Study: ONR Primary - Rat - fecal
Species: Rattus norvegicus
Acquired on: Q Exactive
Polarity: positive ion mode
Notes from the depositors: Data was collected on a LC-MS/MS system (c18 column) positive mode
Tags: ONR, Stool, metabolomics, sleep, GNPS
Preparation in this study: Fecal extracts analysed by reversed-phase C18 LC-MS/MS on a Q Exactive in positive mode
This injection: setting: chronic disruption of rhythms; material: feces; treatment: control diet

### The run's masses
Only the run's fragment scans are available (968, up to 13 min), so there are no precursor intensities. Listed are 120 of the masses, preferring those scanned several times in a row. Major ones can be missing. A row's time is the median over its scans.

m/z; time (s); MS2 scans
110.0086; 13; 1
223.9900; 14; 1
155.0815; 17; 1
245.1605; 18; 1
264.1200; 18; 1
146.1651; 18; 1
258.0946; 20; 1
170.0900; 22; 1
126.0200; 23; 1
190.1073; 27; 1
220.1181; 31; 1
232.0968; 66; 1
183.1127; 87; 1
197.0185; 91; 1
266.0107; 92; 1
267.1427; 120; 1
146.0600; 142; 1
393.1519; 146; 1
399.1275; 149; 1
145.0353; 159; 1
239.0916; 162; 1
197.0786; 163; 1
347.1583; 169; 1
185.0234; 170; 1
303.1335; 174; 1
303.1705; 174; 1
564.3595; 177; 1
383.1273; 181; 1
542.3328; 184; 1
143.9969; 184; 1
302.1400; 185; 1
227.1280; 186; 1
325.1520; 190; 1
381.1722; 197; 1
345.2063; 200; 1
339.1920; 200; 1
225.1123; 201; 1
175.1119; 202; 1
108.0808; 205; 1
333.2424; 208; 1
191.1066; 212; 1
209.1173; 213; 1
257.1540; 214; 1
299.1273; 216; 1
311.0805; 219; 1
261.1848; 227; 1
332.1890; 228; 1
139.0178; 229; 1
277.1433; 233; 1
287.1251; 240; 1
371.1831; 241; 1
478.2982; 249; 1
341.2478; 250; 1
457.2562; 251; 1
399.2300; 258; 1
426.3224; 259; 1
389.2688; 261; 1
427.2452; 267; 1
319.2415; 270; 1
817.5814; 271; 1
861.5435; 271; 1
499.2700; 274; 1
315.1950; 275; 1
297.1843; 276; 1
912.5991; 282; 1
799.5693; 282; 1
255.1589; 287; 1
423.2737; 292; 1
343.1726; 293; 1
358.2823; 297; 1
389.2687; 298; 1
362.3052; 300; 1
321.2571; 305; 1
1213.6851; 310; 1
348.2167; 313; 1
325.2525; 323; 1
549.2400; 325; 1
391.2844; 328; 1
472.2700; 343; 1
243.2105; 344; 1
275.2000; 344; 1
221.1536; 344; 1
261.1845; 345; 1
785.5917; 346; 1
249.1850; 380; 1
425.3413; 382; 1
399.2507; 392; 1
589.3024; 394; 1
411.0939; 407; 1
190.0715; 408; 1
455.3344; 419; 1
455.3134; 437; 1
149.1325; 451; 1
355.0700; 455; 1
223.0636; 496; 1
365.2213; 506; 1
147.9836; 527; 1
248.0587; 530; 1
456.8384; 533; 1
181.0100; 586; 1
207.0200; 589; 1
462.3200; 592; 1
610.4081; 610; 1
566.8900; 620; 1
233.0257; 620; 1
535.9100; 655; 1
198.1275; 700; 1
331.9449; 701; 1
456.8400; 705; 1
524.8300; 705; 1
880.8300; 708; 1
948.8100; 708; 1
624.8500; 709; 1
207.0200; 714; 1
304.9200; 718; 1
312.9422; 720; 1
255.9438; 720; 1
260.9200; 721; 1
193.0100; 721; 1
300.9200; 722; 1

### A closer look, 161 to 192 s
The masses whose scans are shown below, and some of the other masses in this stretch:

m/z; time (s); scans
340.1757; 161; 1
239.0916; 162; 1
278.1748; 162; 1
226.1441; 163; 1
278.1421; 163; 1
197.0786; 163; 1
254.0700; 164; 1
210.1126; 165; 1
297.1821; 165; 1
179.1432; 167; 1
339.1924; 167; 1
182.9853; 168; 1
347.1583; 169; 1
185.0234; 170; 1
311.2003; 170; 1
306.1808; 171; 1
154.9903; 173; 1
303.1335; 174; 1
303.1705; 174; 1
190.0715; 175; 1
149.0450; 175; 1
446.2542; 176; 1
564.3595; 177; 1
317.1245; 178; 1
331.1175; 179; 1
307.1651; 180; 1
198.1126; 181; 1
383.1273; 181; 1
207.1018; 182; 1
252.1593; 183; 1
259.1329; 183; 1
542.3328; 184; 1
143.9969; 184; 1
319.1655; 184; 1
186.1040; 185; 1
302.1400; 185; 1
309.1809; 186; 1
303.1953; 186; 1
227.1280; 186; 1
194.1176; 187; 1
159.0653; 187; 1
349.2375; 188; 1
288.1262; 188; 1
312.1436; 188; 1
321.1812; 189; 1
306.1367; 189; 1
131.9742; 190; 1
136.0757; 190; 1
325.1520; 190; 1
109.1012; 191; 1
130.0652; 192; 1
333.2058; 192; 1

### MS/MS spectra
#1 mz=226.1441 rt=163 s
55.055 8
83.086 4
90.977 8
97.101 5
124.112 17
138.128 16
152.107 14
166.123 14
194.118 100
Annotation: C12H20NO3+; most likely C12H19NO3 as [M+H]+. No structure assigned. (p = 0.87).
Fragment ions: 55.055 C4H7+; 83.086 C6H11+; 97.101 C7H13+; 124.112 C8H14N+; 138.128 C9H16N+ (loss of C3H4O3); 152.107 C9H14NO+ (loss of C3H6O2); 166.123 C10H16NO+ (loss of C2H4O2); 194.118 C11H16NO2+ (loss of CH4O)

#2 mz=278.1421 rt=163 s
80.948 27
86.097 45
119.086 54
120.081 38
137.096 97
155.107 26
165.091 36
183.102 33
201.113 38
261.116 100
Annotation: Ion formula probably C12H24NO4S+. (p = 0.78).
Fragment ions: 119.086 C9H11+; 137.096 C9H13O+; 155.107 C9H15O2+; 165.091 C10H13O2+; 183.102 C10H15O3+; 201.113 C10H17O4+ (loss of C2H7NS); 261.116 C12H21O4S+ (loss of NH3)

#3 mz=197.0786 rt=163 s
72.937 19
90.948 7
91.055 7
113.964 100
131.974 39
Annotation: Reads as inorganic or metal-containing ion. (p = 0.80)

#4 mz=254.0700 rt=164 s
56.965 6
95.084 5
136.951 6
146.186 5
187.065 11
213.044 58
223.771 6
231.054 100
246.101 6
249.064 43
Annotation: Reads as metal adduct ion. (p = 0.73)

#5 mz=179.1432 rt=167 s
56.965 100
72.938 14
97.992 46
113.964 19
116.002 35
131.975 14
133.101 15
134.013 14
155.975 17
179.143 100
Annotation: Ion formula probably C12H19O+. A better scan would help confirm this. Much of the strong signal is not assigned to this ion.

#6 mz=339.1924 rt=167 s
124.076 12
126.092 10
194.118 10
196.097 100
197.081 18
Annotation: Ion formula probably C17H27N2O5+. A better scan would help confirm this. (p = 0.56).
Fragment ions: 124.076 C7H10NO+; 126.092 C7H12NO+; 194.118 C11H16NO2+; 196.097 C10H14NO3+; 197.081 C10H13O4+

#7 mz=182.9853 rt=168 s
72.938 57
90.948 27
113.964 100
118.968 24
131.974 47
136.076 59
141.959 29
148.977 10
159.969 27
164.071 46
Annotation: Reads as inorganic or metal-containing ion. (p = 0.80)

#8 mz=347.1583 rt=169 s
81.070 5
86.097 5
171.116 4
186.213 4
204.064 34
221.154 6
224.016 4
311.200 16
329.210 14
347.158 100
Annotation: Low-mass fragments fit 86.097 C5H12N+, 81.070 C6H9+.

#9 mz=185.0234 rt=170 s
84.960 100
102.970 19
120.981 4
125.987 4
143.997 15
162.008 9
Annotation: Likely calcium adduct ion: CaC5H9N2O3+. (p = 0.93)

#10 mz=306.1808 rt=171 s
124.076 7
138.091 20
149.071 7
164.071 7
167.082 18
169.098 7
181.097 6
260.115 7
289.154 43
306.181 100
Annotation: Ion formula probably C16H24N3O3+. (p = 0.86).
Fragment ions: 124.076 C7H10NO+; 138.091 C8H12NO+; 149.071 C8H9N2O+; 164.071 C9H10NO2+; 167.082 C8H11N2O2+; 169.098 C8H13N2O2+; 181.097 C9H13N2O2+; 260.115 C14H16N2O3+•; 289.154 C16H21N2O3+ (loss of NH3); 306.181 C16H24N3O3+ precursor

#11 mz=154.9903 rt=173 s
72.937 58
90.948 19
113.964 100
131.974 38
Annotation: Reads as inorganic or metal-containing ion. (p = 0.80)

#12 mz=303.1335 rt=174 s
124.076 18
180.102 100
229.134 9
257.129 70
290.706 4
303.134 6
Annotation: C16H19N2O4+; most likely C16H18N2O4 as [M+H]+. No structure assigned. (p = 0.77).
Fragment ions: 124.076 C7H10NO+; 180.102 C10H14NO2+; 229.134 C14H17N2O+ (loss of C2H2O3); 257.129 C15H17N2O2+ (loss of CH2O2); 303.134 C16H19N2O4+ precursor

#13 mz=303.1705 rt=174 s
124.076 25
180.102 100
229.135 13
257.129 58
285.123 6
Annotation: Ion formula probably C17H23N2O3+. (p = 0.75).
Fragment ions: 124.076 C7H10NO+; 180.102 C10H14NO2+; 229.135 C14H17N2O+ (loss of C3H6O2); 257.129 C15H17N2O2+ (loss of C2H6O)

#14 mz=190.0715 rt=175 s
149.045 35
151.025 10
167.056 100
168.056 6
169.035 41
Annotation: Reads as siloxane background ion. (p = 0.95)

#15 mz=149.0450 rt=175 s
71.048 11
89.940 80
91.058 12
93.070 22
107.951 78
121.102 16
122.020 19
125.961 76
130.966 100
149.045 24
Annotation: Unknown.

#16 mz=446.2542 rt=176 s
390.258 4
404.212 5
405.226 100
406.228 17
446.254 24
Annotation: Formula candidates: C25H36NO6+ 0.14.

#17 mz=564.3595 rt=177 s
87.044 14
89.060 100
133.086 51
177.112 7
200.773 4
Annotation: [M+NH4]+ of C24H50O13: dodecaethylene glycol, OCCOCCOCCOCCOCCOCCOCCOCCOCCOCCOCCOCCO. (p = 0.95). Class: Organooxygen compounds.
Fragment ions: 87.044 C4H7O2+; 89.060 C4H9O2+ from *CCOCCO; 133.086 C6H13O3+ from *CCOCCOCCO; 177.112 C8H17O4+ from *CCOCCOCCOCCO
Structure candidates for C24H50O13 [M+NH4]+, most likely first: 0.95 dodecaethylene glycol, OCCOCCOCCOCCOCCOCCOCCOCCOCCOCCOCCOCCO; 0.05 not listed

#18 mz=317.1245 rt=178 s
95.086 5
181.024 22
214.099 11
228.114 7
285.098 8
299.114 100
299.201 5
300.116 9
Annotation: Composition C15H17N4O4+; not identified further. (p = 0.99).
Fragment ions: 95.086 C7H11+; 181.024 C7H5N2O4+; 228.114 C13H14N3O+ (loss of C2H3NO3); 285.098 C14H13N4O3+ (loss of CH4O); 299.114 C15H15N4O3+ (loss of H2O)

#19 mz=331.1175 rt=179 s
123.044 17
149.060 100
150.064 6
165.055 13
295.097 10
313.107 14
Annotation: C18H19O6+; most likely C18H18O6 as [M+H]+. No structure assigned. (p = 0.99). Class: Furanoid lignans.
Fragment ions: 123.044 C7H7O2+; 149.060 C9H9O2+; 165.055 C9H9O3+; 295.097 C18H15O4+ (loss of 2 H2O); 313.107 C18H17O5+ (loss of H2O)
Structure candidates for C18H18O6 [M+H]+, most likely first: 0.13 3,4-bis[(3,4-dihydroxyphenyl)methyl]oxolan-2-one, O=C1OCC(Cc2ccc(O)c(O)c2)C1Cc1ccc(O)c(O)c1; 0.06 O=C1OCC(Cc2cc(O)cc(O)c2)C1Cc1cc(O)cc(O)c1 (in silico); 0.81 not listed

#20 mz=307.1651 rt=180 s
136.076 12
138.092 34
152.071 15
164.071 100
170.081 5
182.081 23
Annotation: Composition C16H23N2O4+; not identified further. (p = 0.99).
Fragment ions: 136.076 C8H10NO+; 138.092 C8H12NO+; 152.071 C8H10NO2+; 164.071 C9H10NO2+; 170.081 C8H12NO3+; 182.081 C9H12NO3+

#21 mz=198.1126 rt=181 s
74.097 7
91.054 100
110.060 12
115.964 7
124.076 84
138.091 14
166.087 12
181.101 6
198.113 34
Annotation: Composition C10H16NO3+; not identified further. (p = 1.00).
Fragment ions: 74.097 C4H12N+; 91.054 C7H7+; 110.060 C6H8NO+ (loss of C4H8O2); 124.076 C7H10NO+ (loss of C3H6O2); 138.091 C8H12NO+ (loss of C2H4O2); 166.087 C9H12NO2+ (loss of CH4O); 198.113 C10H16NO3+ precursor

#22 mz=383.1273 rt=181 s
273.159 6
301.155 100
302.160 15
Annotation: Formula candidates: C17H23N2O6S+ 0.27.

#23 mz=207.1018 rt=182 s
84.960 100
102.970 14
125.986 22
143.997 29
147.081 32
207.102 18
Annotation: Likely calcium adduct ion: CaC6H19N2O3+. (p = 0.75)

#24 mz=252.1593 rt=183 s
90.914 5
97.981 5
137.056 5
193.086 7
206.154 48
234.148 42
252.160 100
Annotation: Composition C14H22NO3+; not identified further. (p = 0.99).
Fragment ions: 193.086 C11H13O3+ (loss of C3H9N); 206.154 C13H20NO+ (loss of CH2O2); 234.148 C14H20NO2+ (loss of H2O); 252.160 C14H22NO3+ precursor

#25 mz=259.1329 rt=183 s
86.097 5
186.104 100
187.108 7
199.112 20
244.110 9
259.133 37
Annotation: Composition C16H19O3+; not identified further. (p = 0.99).
Fragment ions: 186.104 C13H14O+•; 199.112 C14H15O+ (loss of C2H4O2); 259.133 C16H19O3+ precursor

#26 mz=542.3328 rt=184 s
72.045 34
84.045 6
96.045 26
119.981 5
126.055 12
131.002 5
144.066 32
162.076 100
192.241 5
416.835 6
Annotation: Formula candidates: C28H48NO9+ 0.78. Assuming C28H48NO9+: peaks explained: 162.076 C6H12NO4+, 144.066 C6H10NO3+, 126.055 C6H8NO2+, 96.045 C5H6NO+, 84.045 C4H6NO+, 72.045 C3H6NO+.

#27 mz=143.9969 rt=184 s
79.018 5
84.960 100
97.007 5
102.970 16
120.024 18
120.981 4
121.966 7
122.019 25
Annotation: Reads as inorganic or metal-containing ion. A better scan would help confirm this. (p = 0.78)

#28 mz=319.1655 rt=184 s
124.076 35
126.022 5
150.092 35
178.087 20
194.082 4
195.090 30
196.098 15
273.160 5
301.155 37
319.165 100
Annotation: Composition C17H23N2O4+; not identified further. (p = 0.98).
Fragment ions: 124.076 C7H10NO+; 150.092 C9H12NO+; 178.087 C10H12NO2+; 194.082 C10H12NO3+; 195.090 C10H13NO3+•; 196.098 C10H14NO3+; 273.160 C16H21N2O2+ (loss of CH2O2); 301.155 C17H21N2O3+ (loss of H2O); 319.165 C17H23N2O4+ precursor

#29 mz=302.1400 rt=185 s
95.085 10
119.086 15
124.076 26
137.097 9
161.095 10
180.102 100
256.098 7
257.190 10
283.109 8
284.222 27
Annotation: Low-mass fragments fit 137.097 C9H13O+, 119.086 C9H11+, 95.085 C7H11+. Formula candidates: C17H20NO4+ 0.17.

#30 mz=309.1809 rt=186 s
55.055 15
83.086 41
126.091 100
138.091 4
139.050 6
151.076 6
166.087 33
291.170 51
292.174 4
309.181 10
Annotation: Formula only (level 4): C16H24N2O4, [M+H]+.
Fragment ions: 55.055 C4H7+; 83.086 C6H11+; 126.091 C7H12NO+; 138.091 C8H12NO+; 139.050 C6H7N2O2+; 151.076 C9H11O2+; 166.087 C9H12NO2+; 291.170 C16H23N2O3+ (loss of H2O); 309.181 C16H25N2O4+ precursor

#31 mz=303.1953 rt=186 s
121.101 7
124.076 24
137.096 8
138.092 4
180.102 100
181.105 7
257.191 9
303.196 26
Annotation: Composition C19H27O3+; not identified further. A better scan would help confirm this. Much of the strong signal is not assigned to this ion.

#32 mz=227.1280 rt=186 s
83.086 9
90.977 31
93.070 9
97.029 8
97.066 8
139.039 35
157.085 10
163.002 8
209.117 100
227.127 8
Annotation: C12H19O4+; most likely C12H18O4 as [M+H]+. No structure assigned. (p = 0.90).
Fragment ions: 83.086 C6H11+; 93.070 C7H9+; 97.029 C5H5O2+; 97.066 C6H9O+; 139.039 C7H7O3+ (loss of C5H12O); 157.085 C8H13O3+ (loss of C4H6O); 209.117 C12H17O3+ (loss of H2O); 227.127 C12H19O4+ precursor
Structure candidates for C12H18O4 [M+H]+, most likely first: 0.06 3-(1-hydroxybutylidene)-6-propyloxane-2,4-dione, CCCC(O)=C1C(=O)CC(CCC)OC1=O; 0.04 Pesthetoxin, CCCCCCC1OC(=O)C(C(C)=O)=C1O; 0.90 not listed

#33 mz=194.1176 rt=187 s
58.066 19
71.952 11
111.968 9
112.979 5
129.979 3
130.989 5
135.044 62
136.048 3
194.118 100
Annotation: C11H16NO2+; most likely C11H16NO2 as [M]+. No structure assigned. (p = 0.81).
Fragment ions: 58.066 C3H8N+; 135.044 C8H7O2+ (loss of C3H9N); 194.118 C11H16NO2+ precursor
Structure candidates for C11H16NO2 [M]+, most likely first: 0.48 (4-carboxyphenyl)methyl-trimethylazanium, C[N+](C)(C)Cc1ccc(C(=O)O)cc1; 0.03 (3-carboxyphenyl)methyl-trimethylazanium, C[N+](C)(C)Cc1cccc(C(=O)O)c1; 0.49 not listed

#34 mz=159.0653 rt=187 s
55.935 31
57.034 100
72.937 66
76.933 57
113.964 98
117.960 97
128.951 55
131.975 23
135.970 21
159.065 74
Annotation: Ion formula probably C7H11O4+. A better scan would help confirm this. Much of the strong signal is not assigned to this ion.

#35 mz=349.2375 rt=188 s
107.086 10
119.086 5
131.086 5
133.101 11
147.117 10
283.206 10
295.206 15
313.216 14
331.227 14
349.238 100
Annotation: [M+H]+ of C21H32O4; a weak lead is Alfadolone, CC12CC(=O)C3C(CCC4CC(O)CCC43C)C1CCC2C(=O)CO or something close to it. (p = 0.56).
Fragment ions: 107.086 C8H11+; 119.086 C9H11+; 131.086 C10H11+; 133.101 C10H13+; 147.117 C11H15+; 283.206 C20H27O+; 295.206 C21H27O+ (loss of 3 H2O); 313.216 C21H29O2+ (loss of 2 H2O); 331.227 C21H31O3+ (loss of H2O); 349.238 C21H33O4+ precursor
Structure candidates for C21H32O4 [M+H]+, most likely first: 0.28 Alfadolone, CC12CC(=O)C3C(CCC4CC(O)CCC43C)C1CCC2C(=O)CO; 0.16 CC(=O)C1(O)CCC2C3CCC4CC(O)CCC4(C)C3C(=O)CC21C; 0.10 CC(=O)C1CCC2C3CCC4CC(O)C(O)CC4(C)C3C(=O)CC12C; 0.46 not listed

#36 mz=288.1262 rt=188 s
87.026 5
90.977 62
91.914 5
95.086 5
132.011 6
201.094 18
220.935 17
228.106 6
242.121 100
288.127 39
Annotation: Ion formula probably C13H22NO4S+. (p = 0.72).
Fragment ions: 87.026 C4H7S+; 95.086 C7H11+; 132.011 C4H6NO2S+; 201.094 C10H17O2S+ (loss of C3H5NO2); 228.106 C11H18NO2S+ (loss of C2H4O2); 242.121 C12H20NO2S+ (loss of CH2O2); 288.127 C13H22NO4S+ precursor

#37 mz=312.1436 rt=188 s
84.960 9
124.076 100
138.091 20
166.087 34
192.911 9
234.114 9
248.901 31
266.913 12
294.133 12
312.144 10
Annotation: Composition C15H22NO6+; not identified further. A better scan would help confirm this. (p = 0.95).
Fragment ions: 124.076 C7H10NO+; 138.091 C8H12NO+; 166.087 C9H12NO2+; 234.114 C13H16NO3+ (loss of C2H6O3); 294.133 C15H20NO5+ (loss of H2O); 312.144 C15H22NO6+ precursor

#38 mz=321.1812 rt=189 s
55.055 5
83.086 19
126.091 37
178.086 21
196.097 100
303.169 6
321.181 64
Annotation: Ion formula probably C17H25N2O4+. (p = 0.81).
Fragment ions: 55.055 C4H7+; 83.086 C6H11+; 126.091 C7H12NO+; 178.086 C10H12NO2+; 196.097 C10H14NO3+; 303.169 C17H23N2O3+ (loss of H2O); 321.181 C17H25N2O4+ precursor

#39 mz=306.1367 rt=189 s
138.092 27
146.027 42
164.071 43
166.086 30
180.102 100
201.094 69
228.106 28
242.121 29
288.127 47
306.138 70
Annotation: C13H24NO5S+; most likely C13H23NO5S as [M+H]+. No structure assigned. A better scan would help confirm this. (p = 0.87).
Fragment ions: 138.092 C8H12NO+; 146.027 C5H8NO2S+; 164.071 C9H10NO2+; 166.086 C9H12NO2+; 180.102 C10H14NO2+; 201.094 C10H17O2S+; 228.106 C11H18NO2S+ (loss of C2H6O3); 242.121 C12H20NO2S+ (loss of CH2O2 + H2O); 288.127 C13H22NO4S+ (loss of H2O); 306.138 C13H24NO5S+ precursor

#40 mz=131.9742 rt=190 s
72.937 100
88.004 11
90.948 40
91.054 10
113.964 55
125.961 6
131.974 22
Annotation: Reads as inorganic or metal-containing ion. (p = 0.80)

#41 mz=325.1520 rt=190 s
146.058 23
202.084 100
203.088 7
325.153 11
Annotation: C17H22N2NaO3+; most likely C17H22N2O3 as [M+Na]+. No structure assigned. (p = 0.73).
Fragment ions: 146.058 C7H9NNaO+; 202.084 C10H13NNaO2+; 325.153 C17H22N2NaO3+ precursor

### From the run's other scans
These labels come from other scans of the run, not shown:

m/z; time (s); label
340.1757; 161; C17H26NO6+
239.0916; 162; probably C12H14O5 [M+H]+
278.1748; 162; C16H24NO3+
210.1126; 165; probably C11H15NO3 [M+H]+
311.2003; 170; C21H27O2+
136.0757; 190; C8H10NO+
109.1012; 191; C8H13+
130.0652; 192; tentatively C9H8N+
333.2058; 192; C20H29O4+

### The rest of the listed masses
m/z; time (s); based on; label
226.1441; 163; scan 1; probably C12H19NO3 [M+H]+
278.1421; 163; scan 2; tentatively C12H24NO4S+
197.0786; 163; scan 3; probably an inorganic or metal-containing ion
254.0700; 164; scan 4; probably a metal adduct ion
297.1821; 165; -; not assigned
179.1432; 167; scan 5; tentatively C12H19O+ (the spectrum may be mixed)
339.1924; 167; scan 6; tentatively C17H27N2O5+
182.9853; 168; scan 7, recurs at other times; probably an inorganic or metal-containing ion (perhaps background, or a peak's tail)
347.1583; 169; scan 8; not assigned
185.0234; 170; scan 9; probably a calcium adduct ion
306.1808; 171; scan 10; tentatively C16H24N3O3+
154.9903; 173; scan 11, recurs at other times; probably an inorganic or metal-containing ion (perhaps background, or a peak's tail)
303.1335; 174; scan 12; probably C16H18N2O4 [M+H]+
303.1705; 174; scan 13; tentatively C17H23N2O3+
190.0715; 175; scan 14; probably a siloxane background ion
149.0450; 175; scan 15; not assigned
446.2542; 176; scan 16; not assigned
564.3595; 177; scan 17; dodecaethylene glycol, C24H50O13 [M+NH4]+, usually a lab contaminant
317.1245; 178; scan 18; C15H17N4O4+
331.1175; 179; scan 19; probably C18H18O6 [M+H]+
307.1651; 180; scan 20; C16H23N2O4+
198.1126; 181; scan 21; C10H16NO3+
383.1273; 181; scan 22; not assigned
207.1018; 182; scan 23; probably a calcium adduct ion
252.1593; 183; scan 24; C14H22NO3+
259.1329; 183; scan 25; C16H19O3+
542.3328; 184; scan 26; not assigned
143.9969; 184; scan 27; probably an inorganic or metal-containing ion
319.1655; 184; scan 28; C17H23N2O4+
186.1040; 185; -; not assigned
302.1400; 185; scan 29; not assigned
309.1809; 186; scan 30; probably C16H24N2O4 [M+H]+
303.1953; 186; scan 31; probably C19H27O3+ (the spectrum may be mixed)
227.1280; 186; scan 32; probably C12H18O4 [M+H]+
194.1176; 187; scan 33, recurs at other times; probably C11H16NO2 [M]+ (perhaps background, or a peak's tail)
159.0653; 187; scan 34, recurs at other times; tentatively C7H11O4+ (the spectrum may be mixed) (perhaps background, or a peak's tail)
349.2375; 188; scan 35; tentatively Alfadolone or an isomer, C21H32O4 [M+H]+
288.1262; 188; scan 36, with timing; probably [M+H-H2O]+ of the molecule that gives 306.1367 (C13H23NO5S)
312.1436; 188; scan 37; probably C15H22NO6+
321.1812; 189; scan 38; tentatively C17H25N2O4+
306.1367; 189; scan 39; probably C13H23NO5S [M+H]+
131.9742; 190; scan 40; probably an inorganic or metal-containing ion
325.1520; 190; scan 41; probably C17H22N2O3 [M+Na]+

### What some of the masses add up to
- At 189 s, 2 masses probably come from one molecule, C13H23NO5S: 306.1367 [M+H]+ and 288.1262 [M+H-H2O]+.